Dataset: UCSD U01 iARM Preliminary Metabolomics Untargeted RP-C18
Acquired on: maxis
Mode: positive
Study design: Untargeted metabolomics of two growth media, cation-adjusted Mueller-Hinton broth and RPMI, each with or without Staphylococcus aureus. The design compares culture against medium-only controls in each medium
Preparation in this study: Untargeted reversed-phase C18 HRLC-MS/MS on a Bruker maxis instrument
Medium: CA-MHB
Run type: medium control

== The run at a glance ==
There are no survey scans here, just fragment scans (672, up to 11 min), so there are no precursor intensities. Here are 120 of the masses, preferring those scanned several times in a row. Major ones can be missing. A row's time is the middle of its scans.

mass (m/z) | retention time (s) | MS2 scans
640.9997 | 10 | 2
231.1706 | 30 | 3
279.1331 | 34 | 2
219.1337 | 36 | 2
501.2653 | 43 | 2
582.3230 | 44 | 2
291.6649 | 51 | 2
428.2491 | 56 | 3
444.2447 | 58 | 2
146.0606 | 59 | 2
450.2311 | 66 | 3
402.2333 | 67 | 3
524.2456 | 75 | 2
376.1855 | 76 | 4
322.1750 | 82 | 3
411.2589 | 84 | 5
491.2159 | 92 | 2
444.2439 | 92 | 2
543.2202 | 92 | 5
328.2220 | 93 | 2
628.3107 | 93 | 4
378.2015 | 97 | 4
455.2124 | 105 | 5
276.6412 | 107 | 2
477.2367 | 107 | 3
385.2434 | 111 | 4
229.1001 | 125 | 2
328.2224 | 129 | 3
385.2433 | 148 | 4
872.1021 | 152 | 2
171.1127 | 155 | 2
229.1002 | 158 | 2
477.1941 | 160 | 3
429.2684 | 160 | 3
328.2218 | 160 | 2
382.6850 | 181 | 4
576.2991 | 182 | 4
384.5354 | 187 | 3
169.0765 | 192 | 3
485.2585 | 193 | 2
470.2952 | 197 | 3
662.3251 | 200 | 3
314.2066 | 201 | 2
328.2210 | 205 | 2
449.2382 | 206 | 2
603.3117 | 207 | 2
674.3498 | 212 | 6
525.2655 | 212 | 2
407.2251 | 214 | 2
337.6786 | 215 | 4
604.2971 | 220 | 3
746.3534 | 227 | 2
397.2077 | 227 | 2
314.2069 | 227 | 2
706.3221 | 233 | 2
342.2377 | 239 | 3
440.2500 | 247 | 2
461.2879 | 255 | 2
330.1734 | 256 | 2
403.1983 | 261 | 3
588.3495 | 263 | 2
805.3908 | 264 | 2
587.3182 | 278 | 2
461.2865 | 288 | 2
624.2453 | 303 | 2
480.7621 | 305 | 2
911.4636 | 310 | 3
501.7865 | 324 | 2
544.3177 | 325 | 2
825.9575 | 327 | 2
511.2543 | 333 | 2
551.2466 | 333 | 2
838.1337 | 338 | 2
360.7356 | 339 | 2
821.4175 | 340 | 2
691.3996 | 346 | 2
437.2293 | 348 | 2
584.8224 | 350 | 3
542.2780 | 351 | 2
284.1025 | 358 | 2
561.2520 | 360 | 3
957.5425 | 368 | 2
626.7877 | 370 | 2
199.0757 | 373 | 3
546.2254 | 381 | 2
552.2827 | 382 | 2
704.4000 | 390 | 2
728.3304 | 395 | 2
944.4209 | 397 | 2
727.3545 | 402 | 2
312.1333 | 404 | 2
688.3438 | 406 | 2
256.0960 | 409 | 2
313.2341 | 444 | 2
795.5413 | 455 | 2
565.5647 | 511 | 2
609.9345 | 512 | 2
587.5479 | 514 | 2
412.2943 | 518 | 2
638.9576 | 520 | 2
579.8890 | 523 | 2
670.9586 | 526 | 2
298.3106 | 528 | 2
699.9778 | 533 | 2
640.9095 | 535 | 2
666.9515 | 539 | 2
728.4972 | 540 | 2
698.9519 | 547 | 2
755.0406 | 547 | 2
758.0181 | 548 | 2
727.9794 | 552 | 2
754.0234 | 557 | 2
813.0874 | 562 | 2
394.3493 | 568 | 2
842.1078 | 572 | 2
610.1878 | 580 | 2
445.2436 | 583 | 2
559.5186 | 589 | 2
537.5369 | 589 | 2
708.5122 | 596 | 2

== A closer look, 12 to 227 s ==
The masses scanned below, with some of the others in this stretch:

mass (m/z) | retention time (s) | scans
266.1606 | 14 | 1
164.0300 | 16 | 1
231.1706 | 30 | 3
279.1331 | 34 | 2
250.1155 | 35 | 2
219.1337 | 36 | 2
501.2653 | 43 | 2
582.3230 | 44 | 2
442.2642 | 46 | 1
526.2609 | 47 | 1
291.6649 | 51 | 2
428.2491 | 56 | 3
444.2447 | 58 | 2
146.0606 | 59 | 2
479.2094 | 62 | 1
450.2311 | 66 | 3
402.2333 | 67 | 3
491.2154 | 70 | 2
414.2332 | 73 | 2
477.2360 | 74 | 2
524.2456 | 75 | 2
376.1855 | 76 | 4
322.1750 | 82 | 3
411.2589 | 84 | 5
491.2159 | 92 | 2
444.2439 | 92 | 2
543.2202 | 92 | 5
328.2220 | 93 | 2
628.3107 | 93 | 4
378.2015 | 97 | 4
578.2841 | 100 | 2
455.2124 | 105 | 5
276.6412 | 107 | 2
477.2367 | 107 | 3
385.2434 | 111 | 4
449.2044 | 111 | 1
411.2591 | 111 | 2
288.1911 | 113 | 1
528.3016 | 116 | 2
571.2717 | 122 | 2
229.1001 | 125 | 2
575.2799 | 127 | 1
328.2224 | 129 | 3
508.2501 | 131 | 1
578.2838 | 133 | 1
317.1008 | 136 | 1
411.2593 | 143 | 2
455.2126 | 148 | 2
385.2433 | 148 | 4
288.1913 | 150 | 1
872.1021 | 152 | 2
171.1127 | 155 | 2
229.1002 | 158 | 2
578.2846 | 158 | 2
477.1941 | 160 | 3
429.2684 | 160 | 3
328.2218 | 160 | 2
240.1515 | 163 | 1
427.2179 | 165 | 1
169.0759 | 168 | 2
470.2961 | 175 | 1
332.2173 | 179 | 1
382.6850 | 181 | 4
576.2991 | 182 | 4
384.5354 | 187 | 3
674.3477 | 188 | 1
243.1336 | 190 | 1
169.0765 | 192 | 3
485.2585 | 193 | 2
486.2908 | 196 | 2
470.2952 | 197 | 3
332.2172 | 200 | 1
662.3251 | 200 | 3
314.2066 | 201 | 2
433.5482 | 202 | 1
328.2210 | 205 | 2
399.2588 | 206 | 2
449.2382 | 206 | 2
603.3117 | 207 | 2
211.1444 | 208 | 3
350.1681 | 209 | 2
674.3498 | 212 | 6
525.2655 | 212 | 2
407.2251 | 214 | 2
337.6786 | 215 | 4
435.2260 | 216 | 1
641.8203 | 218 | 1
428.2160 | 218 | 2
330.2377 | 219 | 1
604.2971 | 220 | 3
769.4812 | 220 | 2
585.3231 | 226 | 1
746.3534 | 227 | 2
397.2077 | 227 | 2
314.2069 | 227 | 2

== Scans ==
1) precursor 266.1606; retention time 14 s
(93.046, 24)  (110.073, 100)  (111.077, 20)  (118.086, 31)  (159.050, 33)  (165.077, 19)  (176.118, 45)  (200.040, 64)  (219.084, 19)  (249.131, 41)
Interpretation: Small ions: 118.086 C5H12NO2+. Formula: undetermined. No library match.

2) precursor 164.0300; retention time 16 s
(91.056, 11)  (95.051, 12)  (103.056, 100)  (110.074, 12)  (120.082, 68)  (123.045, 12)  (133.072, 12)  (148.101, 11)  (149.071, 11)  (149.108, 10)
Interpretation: Formula: undetermined. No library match.

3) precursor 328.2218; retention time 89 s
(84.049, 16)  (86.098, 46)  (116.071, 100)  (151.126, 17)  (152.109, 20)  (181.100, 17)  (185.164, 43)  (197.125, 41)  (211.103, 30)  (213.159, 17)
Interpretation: Ion C16H30N3O4+, likely [M+H]+ of C16H29N3O4; structure open. This scan alone may not settle the call.
Possible structures for C16H29N3O4 [M+H]+ (probability):
- 0.13 Ile-Val-Pro, CCC(C)C(N)C(=O)NC(C(=O)N1CCCC1C(=O)O)C(C)C
- 0.13 Val-Ile-Pro, CCC(C)C(NC(=O)C(N)C(C)C)C(=O)N1CCCC1C(=O)O
- 0.13 Leu-Val-Pro, CC(C)CC(N)C(=O)NC(C(=O)N1CCCC1C(=O)O)C(C)C
- 0.08 Val-Leu-Pro, CC(C)CC(NC(=O)C(N)C(C)C)C(=O)N1CCCC1C(=O)O
- 0.53 not listed
Peak formulas, by exact mass:
- 86.098 C5H12N+
- 116.071 C5H10NO2+
- 152.109 C9H14NO+
- 181.100 C14H13+
- 185.164 C10H21N2O+
- 213.159 C11H21N2O2+

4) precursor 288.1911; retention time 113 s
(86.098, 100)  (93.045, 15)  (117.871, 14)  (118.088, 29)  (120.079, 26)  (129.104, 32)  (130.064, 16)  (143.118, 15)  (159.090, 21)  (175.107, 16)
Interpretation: Ion C13H26N3O4+, likely [M+H]+ of C13H25N3O4; structure open. This scan alone may not settle the call.
Possible structures for C13H25N3O4 [M+H]+ (probability):
- 0.15 Leu-Gly-Val, CC(C)CC(N)C(=O)NCC(=O)NC(C(=O)O)C(C)C
- 0.12 Gly-Ile-Val, CCC(C)C(NC(=O)CN)C(=O)NC(C(=O)O)C(C)C
- 0.07 Gly-Leu-Val, CC(C)CC(NC(=O)CN)C(=O)NC(C(=O)O)C(C)C
- 0.03 Ile-Gly-Val, CCC(C)C(N)C(=O)NCC(=O)NC(C(=O)O)C(C)C
- 0.63 not listed
Peak formulas, by exact mass:
- 86.098 C5H12N+
- 93.045 C5H5N2+
- 118.088 C5H12NO2+
- 120.079 C8H10N+
- 129.104 C6H13N2O+
- 130.064 C9H8N+
- 143.118 C7H15N2O+
- 175.107 C7H15N2O3+

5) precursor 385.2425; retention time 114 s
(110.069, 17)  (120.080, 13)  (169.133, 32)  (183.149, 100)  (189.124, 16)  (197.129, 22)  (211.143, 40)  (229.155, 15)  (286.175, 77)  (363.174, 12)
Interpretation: Ion C18H33N4O5+, likely [M+H]+ of C18H32N4O5; structure open. Likely class: Polypeptides. This scan alone may not settle the call.
Possible structures for C18H32N4O5 [M+H]+ (probability):
- 0.15 CC(C)CC(NC(=O)C1CCCN1C(=O)C(N)C(C)C)C(=O)NCC(=O)O (in silico)
- 0.04 CCC(C)C(NC(=O)C1CCCN1C(=O)C(N)C(C)C)C(=O)NCC(=O)O (in silico)
- 0.81 not listed
Peak formulas, by exact mass:
- 120.080 C8H10N+
- 169.133 C9H17N2O+
- 183.149 C10H19N2O+
- 189.124 C8H17N2O3+
- 197.129 C10H17N2O2+
- 229.155 C11H21N2O3+
- 286.175 C13H24N3O4+

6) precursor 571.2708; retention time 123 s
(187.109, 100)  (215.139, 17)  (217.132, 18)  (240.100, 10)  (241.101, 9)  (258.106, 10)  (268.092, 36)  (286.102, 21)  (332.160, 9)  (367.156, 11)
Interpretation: Formula: undetermined. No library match.

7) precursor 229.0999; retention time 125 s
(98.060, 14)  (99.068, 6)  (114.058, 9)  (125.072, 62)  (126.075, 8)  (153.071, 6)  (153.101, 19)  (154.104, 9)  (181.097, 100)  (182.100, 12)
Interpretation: Ion formula probably C10H17N2O2S+.
Possible structures for C10H16N2O2S [M+H]+ (probability):
- 0.38 cyclo(methionylpropyl), CSCCC1NC(=O)C2CCCN2C1=O
- 0.62 not listed
Peak formulas, by exact mass:
- 98.060 C5H8NO+
- 125.072 C6H9N2O+
- 153.071 C4H13N2O2S+
- 153.101 C8H13N2O+
- 181.097 C9H13N2O2+

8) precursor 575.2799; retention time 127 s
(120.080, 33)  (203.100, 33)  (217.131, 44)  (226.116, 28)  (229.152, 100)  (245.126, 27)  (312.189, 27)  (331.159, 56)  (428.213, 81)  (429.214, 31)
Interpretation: Ion C27H39N6O8+, likely [M+H]+ of C27H38N6O8; structure open. This scan alone may not settle the call.
Possible structures for C27H38N6O8 [M+H]+ (probability):
- 0.46 NC(=O)CCC(NC(=O)C1CCCN1C(=O)C1CCCN1C(=O)C(N)Cc1ccccc1)C(=O)NC(CO)C(=O)O
- 0.54 not listed
Peak formulas, by exact mass:
- 120.080 C8H10N+
- 217.131 C8H17N4O3+
- 226.116 C5H16N5O5+
- 245.126 C9H17N4O4+

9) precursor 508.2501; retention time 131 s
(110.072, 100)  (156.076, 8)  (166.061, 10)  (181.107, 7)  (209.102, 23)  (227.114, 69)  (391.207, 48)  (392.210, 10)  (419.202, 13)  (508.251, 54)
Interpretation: Ion C22H34N7O7+, likely [M+H]+ of C22H33N7O7; structure open.
Possible structures for C22H33N7O7 [M+H]+ (probability):
- 0.12 CC(C)CC(NC(=O)CNC(=O)C1CCC(=O)N1)C(=O)NC(Cc1cnc[nH]1)C(=O)NC(C)C(=O)O (in silico)
- 0.07 CCC(C)C(NC(=O)CNC(=O)C1CCC(=O)N1)C(=O)NC(Cc1cnc[nH]1)C(=O)NC(C)C(=O)O (in silico)
- 0.81 not listed
Peak formulas, by exact mass:
- 110.072 C5H8N3+
- 166.061 C7H8N3O2+
- 419.202 C19H27N6O5+
- 508.251 precursor

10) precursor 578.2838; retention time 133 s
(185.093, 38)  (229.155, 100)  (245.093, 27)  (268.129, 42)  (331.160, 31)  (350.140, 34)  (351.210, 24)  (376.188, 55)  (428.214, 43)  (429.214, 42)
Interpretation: Ion C24H44N5O9S+, likely [M+H]+ of C24H43N5O9S; structure open. This scan alone may not settle the call.
Peak formulas, by exact mass:
- 185.093 C8H13N2O3+
- 229.155 C11H21N2O3+
- 268.129 C12H18N3O4+
- 350.140 C13H24N3O6S+

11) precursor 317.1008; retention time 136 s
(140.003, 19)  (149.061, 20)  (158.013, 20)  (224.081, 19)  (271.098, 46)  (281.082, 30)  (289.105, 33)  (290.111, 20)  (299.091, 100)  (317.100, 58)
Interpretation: Ion formula probably C17H17O6+.

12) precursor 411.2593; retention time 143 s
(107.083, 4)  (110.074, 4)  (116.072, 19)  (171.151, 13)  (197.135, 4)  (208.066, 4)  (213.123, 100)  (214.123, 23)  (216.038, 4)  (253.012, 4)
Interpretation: Likely CC(C)C(N)C(=O)NC(C(=O)N1CCCC1C(=O)N1CCCC1C(=O)O)C(C)C or a close isomer (C20H34N4O5, [M+H]+).
Peak formulas, by exact mass:
- 116.072 C5H10NO2+
- 171.151 C9H19N2O+

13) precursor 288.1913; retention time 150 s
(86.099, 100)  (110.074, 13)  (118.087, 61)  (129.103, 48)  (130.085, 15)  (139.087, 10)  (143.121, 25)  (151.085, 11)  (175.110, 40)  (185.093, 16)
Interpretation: Ion C13H26N3O4+, likely [M+H]+ of C13H25N3O4; structure open.
Possible structures for C13H25N3O4 [M+H]+ (probability):
- 0.12 Ile-Gly-Val, CCC(C)C(N)C(=O)NCC(=O)NC(C(=O)O)C(C)C
- 0.11 Leu-Gly-Val, CC(C)CC(N)C(=O)NCC(=O)NC(C(=O)O)C(C)C
- 0.77 not listed
Peak formulas, by exact mass:
- 118.087 C5H12NO2+
- 129.103 C6H13N2O+
- 139.087 C7H11N2O+
- 175.110 C7H15N2O3+
- 185.093 C8H13N2O3+

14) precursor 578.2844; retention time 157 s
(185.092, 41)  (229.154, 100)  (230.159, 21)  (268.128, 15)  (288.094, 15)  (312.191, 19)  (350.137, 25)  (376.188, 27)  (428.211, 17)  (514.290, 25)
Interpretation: Ion C24H44N5O9S+, likely [M+H]+ of C24H43N5O9S; structure open.
Peak formulas, by exact mass:
- 185.092 C8H13N2O3+
- 229.154 C11H21N2O3+

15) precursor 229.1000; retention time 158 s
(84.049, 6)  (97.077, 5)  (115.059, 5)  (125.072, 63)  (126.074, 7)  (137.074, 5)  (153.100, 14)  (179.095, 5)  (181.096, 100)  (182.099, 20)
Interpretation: [M+H]+ of C10H16N2O2S; a weak lead is cyclo(methionylpropyl), CSCCC1NC(=O)C2CCCN2C1=O or something close to it.
Peak formulas, by exact mass:
- 97.077 C5H9N2+
- 115.059 C6H11S+
- 125.072 C6H9N2O+
- 137.074 C4H13N2OS+
- 181.096 C9H13N2O2+

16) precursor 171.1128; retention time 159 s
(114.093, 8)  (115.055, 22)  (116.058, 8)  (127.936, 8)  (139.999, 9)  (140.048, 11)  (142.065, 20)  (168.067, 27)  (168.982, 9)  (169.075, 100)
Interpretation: Ion formula probably C8H15N2O2+. Much of the strong signal is not assigned to this ion.

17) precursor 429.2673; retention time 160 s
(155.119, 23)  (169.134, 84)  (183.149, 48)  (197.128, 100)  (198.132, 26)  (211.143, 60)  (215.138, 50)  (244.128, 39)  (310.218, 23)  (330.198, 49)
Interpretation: Composition C20H37N4O6+; not identified further. Likely class: Polypeptides. This scan alone may not settle the call.
Peak formulas, by exact mass:
- 155.119 C8H15N2O+
- 169.134 C9H17N2O+
- 183.149 C10H19N2O+
- 197.128 C10H17N2O2+
- 215.138 C10H19N2O3+
- 244.128 C10H18N3O4+

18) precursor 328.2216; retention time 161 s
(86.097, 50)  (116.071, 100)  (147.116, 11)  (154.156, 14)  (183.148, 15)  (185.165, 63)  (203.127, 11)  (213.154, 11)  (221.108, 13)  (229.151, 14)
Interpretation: Ion C16H30N3O4+, likely [M+H]+ of C16H29N3O4; structure open. Likely class: Carboxylic acids and derivatives.
Possible structures for C16H29N3O4 [M+H]+ (probability):
- 0.14 Val-Ile-Pro, CCC(C)C(NC(=O)C(N)C(C)C)C(=O)N1CCCC1C(=O)O
- 0.14 Val-Leu-Pro, CC(C)CC(NC(=O)C(N)C(C)C)C(=O)N1CCCC1C(=O)O
- 0.13 Leu-Val-Pro, CC(C)CC(N)C(=O)NC(C(=O)N1CCCC1C(=O)O)C(C)C
- 0.13 Ile-Val-Pro, CCC(C)C(N)C(=O)NC(C(=O)N1CCCC1C(=O)O)C(C)C
- 0.46 not listed
Peak formulas, by exact mass:
- 86.097 C5H12N+
- 116.071 C5H10NO2+
- 147.116 C11H15+
- 183.148 C10H19N2O+
- 185.165 C10H21N2O+

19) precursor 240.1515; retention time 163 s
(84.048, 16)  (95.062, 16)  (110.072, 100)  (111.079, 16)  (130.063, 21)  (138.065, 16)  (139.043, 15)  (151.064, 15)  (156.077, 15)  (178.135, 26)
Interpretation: Small ions: 95.062 C5H7N2+. Formula: undetermined. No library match.

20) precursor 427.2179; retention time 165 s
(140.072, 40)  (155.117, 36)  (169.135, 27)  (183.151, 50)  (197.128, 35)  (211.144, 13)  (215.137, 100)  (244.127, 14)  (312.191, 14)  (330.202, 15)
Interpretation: Ion formula probably C19H31N4O7+. This scan alone may not settle the call.
Peak formulas, by exact mass:
- 140.072 C7H10NO2+
- 155.117 C8H15N2O+
- 169.135 C9H17N2O+
- 183.151 C10H19N2O+
- 197.128 C10H17N2O2+
- 211.144 C11H19N2O2+
- 244.127 C10H18N3O4+
- 312.191 C15H26N3O4+
- 330.202 C15H28N3O5+

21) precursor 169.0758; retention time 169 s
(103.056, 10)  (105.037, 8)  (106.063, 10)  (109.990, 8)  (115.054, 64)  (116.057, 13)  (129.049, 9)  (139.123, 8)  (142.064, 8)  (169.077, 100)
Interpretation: Ion C11H9N2+, likely [M+H]+ of C11H8N2; structure open.

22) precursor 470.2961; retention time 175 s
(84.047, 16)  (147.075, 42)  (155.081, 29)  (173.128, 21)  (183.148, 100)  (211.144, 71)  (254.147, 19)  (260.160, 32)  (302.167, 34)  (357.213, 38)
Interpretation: Ion formula probably C22H40N5O6+. This spectrum alone may not be enough to confirm it.
Peak formulas, by exact mass:
- 84.047 C4H6NO+
- 155.081 C7H11N2O2+
- 173.128 C8H17N2O2+
- 211.144 C11H19N2O2+
- 254.147 C7H20N5O5+
- 260.160 C11H22N3O4+
- 357.213 C16H29N4O5+

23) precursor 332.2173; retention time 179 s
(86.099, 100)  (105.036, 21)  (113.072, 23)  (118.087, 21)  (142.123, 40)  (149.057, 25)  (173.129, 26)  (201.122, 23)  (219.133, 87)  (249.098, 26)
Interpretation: Composition C15H30N3O5+; not identified further. This scan alone may not settle the call.

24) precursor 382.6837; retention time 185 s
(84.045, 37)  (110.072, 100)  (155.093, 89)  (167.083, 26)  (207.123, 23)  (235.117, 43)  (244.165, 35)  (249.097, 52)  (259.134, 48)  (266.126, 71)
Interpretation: Formula: undetermined. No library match.

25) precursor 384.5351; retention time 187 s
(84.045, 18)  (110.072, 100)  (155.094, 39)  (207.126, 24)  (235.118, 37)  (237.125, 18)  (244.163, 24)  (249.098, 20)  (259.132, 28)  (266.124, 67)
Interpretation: Small ions: 84.045 C4H6NO+. Commonly read as 84.045 (glutamate or glutamine fragment), though other structures fit. Formula: undetermined. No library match.

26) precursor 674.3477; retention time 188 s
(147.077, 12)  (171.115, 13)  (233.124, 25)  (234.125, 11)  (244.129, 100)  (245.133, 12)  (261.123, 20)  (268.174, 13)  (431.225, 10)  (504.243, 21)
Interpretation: Ion C32H48N7O9+, likely [M+H]+ of C32H47N7O9; structure open. This scan alone may not settle the call.
Possible structures for C32H47N7O9 [M+H]+ (probability):
- 0.42 CC(N)C(=O)NC(C(=O)N1CCCC1C(=O)NC(Cc1ccc(O)cc1)C(=O)N1CCCC1C(=O)NC(CCC(N)=O)C(=O)O)C(C)C
- 0.58 not listed
Peak formulas, by exact mass:
- 147.077 C5H11N2O3+
- 171.115 C8H15N2O2+
- 233.124 C8H17N4O4+

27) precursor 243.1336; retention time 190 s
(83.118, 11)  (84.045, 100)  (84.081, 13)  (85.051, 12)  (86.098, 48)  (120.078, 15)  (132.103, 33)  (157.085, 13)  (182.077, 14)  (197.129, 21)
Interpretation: Ion formula probably C11H19N2O4+.
Possible structures for C11H18N2O4 [M+H]+ (probability):
- 0.18 Pyroglutamylleucine, CC(C)CC(NC(=O)C1CCC(=O)N1)C(=O)O
- 0.82 not listed
Peak formulas, by exact mass:
- 84.045 C4H6NO+
- 84.081 C5H10N+
- 86.098 C5H12N+
- 132.103 C6H14NO2+
- 197.129 C10H17N2O2+

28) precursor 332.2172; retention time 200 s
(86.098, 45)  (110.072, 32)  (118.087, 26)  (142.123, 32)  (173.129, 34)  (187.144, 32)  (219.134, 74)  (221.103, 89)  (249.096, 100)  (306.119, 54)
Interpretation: Ion C15H30N3O5+, likely [M+H]+ of C15H29N3O5; structure open.
Peak formulas, by exact mass:
- 86.098 C5H12N+
- 110.072 C5H8N3+
- 118.087 C5H12NO2+
- 142.123 C8H16NO+
- 173.129 C8H17N2O2+
- 187.144 C9H19N2O2+
- 219.134 C9H19N2O4+

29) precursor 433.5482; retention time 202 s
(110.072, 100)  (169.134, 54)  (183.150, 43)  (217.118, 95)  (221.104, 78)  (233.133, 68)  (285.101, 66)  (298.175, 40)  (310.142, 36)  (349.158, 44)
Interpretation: Formula: undetermined. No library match.

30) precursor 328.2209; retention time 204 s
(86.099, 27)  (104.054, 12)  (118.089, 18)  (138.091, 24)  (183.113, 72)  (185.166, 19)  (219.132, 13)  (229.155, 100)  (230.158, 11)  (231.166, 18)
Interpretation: Ion C16H30N3O4+, likely [M+H]+ of C16H29N3O4; structure open. This scan alone may not settle the call.
Possible structures for C16H29N3O4 [M+H]+ (probability):
- 0.25 CCC(C)C(NC(=O)C1CCCN1C(=O)C(N)C(C)C)C(=O)O
- 0.19 Diprotin B, CC(C)CC(NC(=O)C1CCCN1C(=O)C(N)C(C)C)C(=O)O
- 0.03 Val-Leu-Pro, CC(C)CC(NC(=O)C(N)C(C)C)C(=O)N1CCCC1C(=O)O
- 0.03 CC(C)C(N)C(=O)N1CCC(C(=O)NC(C(=O)O)C(C)C)CC1
- 0.50 not listed
Peak formulas, by exact mass:
- 138.091 C8H12NO+
- 183.113 C9H15N2O2+
- 185.166 C10H21N2O+
- 229.155 C11H21N2O3+

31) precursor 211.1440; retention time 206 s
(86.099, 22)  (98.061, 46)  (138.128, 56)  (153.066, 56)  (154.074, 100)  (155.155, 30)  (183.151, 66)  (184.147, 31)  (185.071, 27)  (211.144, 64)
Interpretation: [M+H]+ of C11H18N2O2; a weak lead is Cyclo(proline-leucine), CC(C)CC1NC(=O)C2CCCN2C1=O or something close to it.

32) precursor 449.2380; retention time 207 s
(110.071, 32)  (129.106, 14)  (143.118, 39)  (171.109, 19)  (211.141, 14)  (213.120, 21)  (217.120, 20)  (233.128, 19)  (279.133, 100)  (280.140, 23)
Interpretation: Ion C22H33N4O6+, likely [M+H]+ of C22H32N4O6; structure open. This scan alone may not settle the call.
Possible structures for C22H32N4O6 [M+H]+ (probability):
- 0.15 CCC(C)C(NC(=O)CN)C(=O)N1CCCC1C(=O)NC(Cc1ccc(O)cc1)C(=O)O (in silico)
- 0.03 CC(N)C(=O)NC(C(=O)N1CCCC1C(=O)NC(Cc1ccc(O)cc1)C(=O)O)C(C)C (in silico)
- 0.82 not listed
Peak formulas, by exact mass:
- 110.071 C5H8N3+
- 143.118 C7H15N2O+
- 211.141 C6H19N4O4+
- 213.120 C5H17N4O5+
- 217.120 C9H17N2O4+
- 233.128 C13H17N2O2+

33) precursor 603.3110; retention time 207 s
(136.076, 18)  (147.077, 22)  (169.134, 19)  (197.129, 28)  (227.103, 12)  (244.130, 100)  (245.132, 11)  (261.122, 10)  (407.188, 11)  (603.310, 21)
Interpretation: Likely CC(C)C(N)C(=O)N1CCCC1C(=O)NC(Cc1ccc(O)cc1)C(=O)N1CCCC1C(=O)NC(CCC(N)=O)C(=O)O or a close isomer (C29H42N6O8, [M+H]+). Likely class: Polypeptides.
Peak formulas, by exact mass:
- 136.076 C8H10NO+
- 147.077 C5H11N2O3+
- 169.134 C9H17N2O+
- 197.129 C10H17N2O2+
- 244.130 C10H18N3O4+
- 603.310 precursor

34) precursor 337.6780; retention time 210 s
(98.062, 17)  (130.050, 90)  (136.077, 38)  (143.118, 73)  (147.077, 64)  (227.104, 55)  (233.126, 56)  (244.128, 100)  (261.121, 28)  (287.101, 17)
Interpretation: Small ions: 98.062 C5H8NO+. Formula: undetermined. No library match.

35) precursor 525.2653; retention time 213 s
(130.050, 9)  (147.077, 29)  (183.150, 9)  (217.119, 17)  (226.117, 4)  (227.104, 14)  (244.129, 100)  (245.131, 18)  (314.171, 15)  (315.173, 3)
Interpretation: Ion formula probably C23H37N6O8+.
Peak formulas, by exact mass:
- 130.050 C5H8NO3+
- 147.077 C5H11N2O3+
- 183.150 C10H19N2O+

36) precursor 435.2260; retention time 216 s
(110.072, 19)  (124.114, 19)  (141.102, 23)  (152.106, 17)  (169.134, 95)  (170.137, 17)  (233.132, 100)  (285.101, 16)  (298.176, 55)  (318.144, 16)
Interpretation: Small ions: 124.114 C8H14N+. Formula: undetermined. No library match.

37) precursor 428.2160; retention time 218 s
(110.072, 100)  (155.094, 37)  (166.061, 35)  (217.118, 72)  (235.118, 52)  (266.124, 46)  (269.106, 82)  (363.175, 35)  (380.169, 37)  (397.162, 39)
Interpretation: Formula: undetermined. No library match.

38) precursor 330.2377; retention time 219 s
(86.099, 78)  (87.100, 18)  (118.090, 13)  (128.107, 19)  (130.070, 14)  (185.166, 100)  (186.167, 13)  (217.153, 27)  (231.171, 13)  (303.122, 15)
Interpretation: Composition C16H32N3O4+; not identified further. This scan alone may not settle the call. Much of the strong signal is not assigned to this ion.

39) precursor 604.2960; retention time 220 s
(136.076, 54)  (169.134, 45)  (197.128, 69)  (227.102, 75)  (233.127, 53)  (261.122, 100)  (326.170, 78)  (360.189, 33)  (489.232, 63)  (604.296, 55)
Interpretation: Likely beta-casochemotide-1, CC(C)C(NC(=O)C1CCCN1C(=O)C(N)Cc1ccc(O)cc1)C(=O)NC(CCC(=O)O)C(=O)N1CCCC1C(=O)O or a close isomer (C29H41N5O9, [M+H]+).
Peak formulas, by exact mass:
- 136.076 C8H10NO+
- 169.134 C9H17N2O+
- 197.128 C10H17N2O2+
- 227.102 C10H15N2O4+
- 489.232 C24H33N4O7+
- 604.296 precursor

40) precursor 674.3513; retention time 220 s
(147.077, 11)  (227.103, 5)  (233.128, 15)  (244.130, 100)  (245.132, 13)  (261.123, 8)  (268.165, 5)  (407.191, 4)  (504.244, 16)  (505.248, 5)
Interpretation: [M+H]+ of C32H47N7O9; a weak lead is CC(N)C(=O)NC(C(=O)N1CCCC1C(=O)NC(Cc1ccc(O)cc1)C(=O)N1CCCC1C(=O)NC(CCC(N)=O)C(=O)O)C(C)C or something close to it.
Peak formulas, by exact mass:
- 147.077 C5H11N2O3+
- 233.128 C13H17N2O2+

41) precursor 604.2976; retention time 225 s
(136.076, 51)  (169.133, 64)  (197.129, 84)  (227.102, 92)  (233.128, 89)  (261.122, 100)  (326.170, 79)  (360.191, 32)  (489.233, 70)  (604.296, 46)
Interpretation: Likely beta-casochemotide-1, CC(C)C(NC(=O)C1CCCN1C(=O)C(N)Cc1ccc(O)cc1)C(=O)NC(CCC(=O)O)C(=O)N1CCCC1C(=O)O or a close isomer (C29H41N5O9, [M+H]+). Likely class: Polypeptides.
Peak formulas, by exact mass:
- 136.076 C8H10NO+
- 169.133 C9H17N2O+
- 197.129 C10H17N2O2+
- 227.102 C10H15N2O4+
- 489.233 C24H33N4O7+
- 604.296 precursor

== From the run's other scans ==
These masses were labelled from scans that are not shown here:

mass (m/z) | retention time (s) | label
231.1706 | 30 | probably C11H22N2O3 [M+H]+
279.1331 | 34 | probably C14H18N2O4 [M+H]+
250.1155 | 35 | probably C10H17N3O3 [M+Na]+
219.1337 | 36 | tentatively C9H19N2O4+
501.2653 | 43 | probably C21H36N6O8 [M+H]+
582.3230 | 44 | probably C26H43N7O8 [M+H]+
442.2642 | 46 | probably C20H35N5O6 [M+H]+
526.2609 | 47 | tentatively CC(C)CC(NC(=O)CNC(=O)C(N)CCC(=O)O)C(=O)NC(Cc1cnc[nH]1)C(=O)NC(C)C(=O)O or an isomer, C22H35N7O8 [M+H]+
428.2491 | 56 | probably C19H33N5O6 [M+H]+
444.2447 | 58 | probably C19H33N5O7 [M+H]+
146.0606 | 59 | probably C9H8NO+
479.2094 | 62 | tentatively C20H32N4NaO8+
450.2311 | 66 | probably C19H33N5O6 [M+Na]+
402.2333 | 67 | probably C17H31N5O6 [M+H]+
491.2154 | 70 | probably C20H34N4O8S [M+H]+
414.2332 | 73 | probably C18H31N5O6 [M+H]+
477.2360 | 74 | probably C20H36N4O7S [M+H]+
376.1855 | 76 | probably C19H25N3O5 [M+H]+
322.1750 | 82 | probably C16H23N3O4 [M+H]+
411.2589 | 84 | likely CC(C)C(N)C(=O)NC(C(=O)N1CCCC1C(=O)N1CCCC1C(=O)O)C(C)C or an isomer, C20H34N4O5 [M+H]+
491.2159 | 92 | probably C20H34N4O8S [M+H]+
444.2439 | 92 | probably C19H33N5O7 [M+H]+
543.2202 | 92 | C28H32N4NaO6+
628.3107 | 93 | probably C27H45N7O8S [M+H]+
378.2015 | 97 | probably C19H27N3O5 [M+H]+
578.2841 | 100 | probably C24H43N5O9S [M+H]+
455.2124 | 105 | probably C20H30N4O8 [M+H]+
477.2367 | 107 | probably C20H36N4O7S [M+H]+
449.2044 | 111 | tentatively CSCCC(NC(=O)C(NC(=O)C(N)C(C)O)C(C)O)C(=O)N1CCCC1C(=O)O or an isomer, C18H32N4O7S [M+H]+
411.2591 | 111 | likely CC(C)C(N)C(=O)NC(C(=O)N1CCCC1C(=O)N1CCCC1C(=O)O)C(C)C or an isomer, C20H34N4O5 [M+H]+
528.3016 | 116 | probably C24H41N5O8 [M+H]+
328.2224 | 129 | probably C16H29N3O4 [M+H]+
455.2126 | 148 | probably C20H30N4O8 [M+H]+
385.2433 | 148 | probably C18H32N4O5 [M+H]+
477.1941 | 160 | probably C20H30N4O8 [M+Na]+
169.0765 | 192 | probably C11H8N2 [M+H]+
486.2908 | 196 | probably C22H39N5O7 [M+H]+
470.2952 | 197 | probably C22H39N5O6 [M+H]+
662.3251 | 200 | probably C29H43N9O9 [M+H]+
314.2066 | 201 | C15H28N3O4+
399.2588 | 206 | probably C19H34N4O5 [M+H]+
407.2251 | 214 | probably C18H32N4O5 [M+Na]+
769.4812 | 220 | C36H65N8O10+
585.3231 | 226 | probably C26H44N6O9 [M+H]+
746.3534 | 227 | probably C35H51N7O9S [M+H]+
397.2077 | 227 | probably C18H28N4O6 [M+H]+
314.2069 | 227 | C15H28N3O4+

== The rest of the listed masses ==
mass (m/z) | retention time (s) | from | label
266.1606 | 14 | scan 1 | unknown
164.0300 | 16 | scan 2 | unknown
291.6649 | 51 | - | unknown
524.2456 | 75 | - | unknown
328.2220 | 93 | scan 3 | probably C16H29N3O4 [M+H]+
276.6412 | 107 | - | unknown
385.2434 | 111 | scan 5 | probably C18H32N4O5 [M+H]+
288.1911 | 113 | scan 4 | probably C13H25N3O4 [M+H]+
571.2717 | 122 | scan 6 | unknown
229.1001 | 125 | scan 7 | tentatively C10H17N2O2S+
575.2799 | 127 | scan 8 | probably C27H38N6O8 [M+H]+
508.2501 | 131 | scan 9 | probably C22H33N7O7 [M+H]+
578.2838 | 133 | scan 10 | probably C24H43N5O9S [M+H]+
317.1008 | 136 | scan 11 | tentatively C17H17O6+
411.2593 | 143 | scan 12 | likely CC(C)C(N)C(=O)NC(C(=O)N1CCCC1C(=O)N1CCCC1C(=O)O)C(C)C or an isomer, C20H34N4O5 [M+H]+
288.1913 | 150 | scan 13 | probably C13H25N3O4 [M+H]+
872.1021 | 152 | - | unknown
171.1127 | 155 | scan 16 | tentatively C8H15N2O2+ (the spectrum may be mixed)
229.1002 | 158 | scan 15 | tentatively cyclo(methionylpropyl) or an isomer, C10H16N2O2S [M+H]+
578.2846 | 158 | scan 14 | probably C24H43N5O9S [M+H]+
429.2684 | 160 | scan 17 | probably C20H37N4O6+
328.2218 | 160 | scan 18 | probably C16H29N3O4 [M+H]+
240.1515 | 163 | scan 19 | unknown
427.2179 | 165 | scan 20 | tentatively C19H31N4O7+
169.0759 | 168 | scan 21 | probably C11H8N2 [M+H]+
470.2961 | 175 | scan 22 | tentatively C22H40N5O6+
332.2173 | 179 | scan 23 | probably C15H30N3O5+
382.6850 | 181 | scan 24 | unknown
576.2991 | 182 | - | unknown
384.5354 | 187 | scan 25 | unknown
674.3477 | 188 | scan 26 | probably C32H47N7O9 [M+H]+
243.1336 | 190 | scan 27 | tentatively C11H19N2O4+
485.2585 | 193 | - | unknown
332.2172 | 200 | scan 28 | probably C15H29N3O5 [M+H]+
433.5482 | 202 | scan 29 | unknown
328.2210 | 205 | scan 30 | probably C16H29N3O4 [M+H]+
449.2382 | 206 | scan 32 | probably C22H32N4O6 [M+H]+
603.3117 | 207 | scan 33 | likely CC(C)C(N)C(=O)N1CCCC1C(=O)NC(Cc1ccc(O)cc1)C(=O)N1CCCC1C(=O)NC(CCC(N)=O)C(=O)O or an isomer, C29H42N6O8 [M+H]+
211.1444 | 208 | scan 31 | tentatively Cyclo(proline-leucine) or an isomer, C11H18N2O2 [M+H]+
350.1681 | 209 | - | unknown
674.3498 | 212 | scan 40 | tentatively CC(N)C(=O)NC(C(=O)N1CCCC1C(=O)NC(Cc1ccc(O)cc1)C(=O)N1CCCC1C(=O)NC(CCC(N)=O)C(=O)O)C(C)C or an isomer, C32H47N7O9 [M+H]+
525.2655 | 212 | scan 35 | tentatively C23H37N6O8+
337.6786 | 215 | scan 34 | unknown
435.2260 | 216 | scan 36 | unknown
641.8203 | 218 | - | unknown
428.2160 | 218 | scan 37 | unknown
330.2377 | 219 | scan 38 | probably C16H32N3O4+ (the spectrum may be mixed)
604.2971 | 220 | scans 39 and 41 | likely beta-casochemotide-1 or an isomer, C29H41N5O9 [M+H]+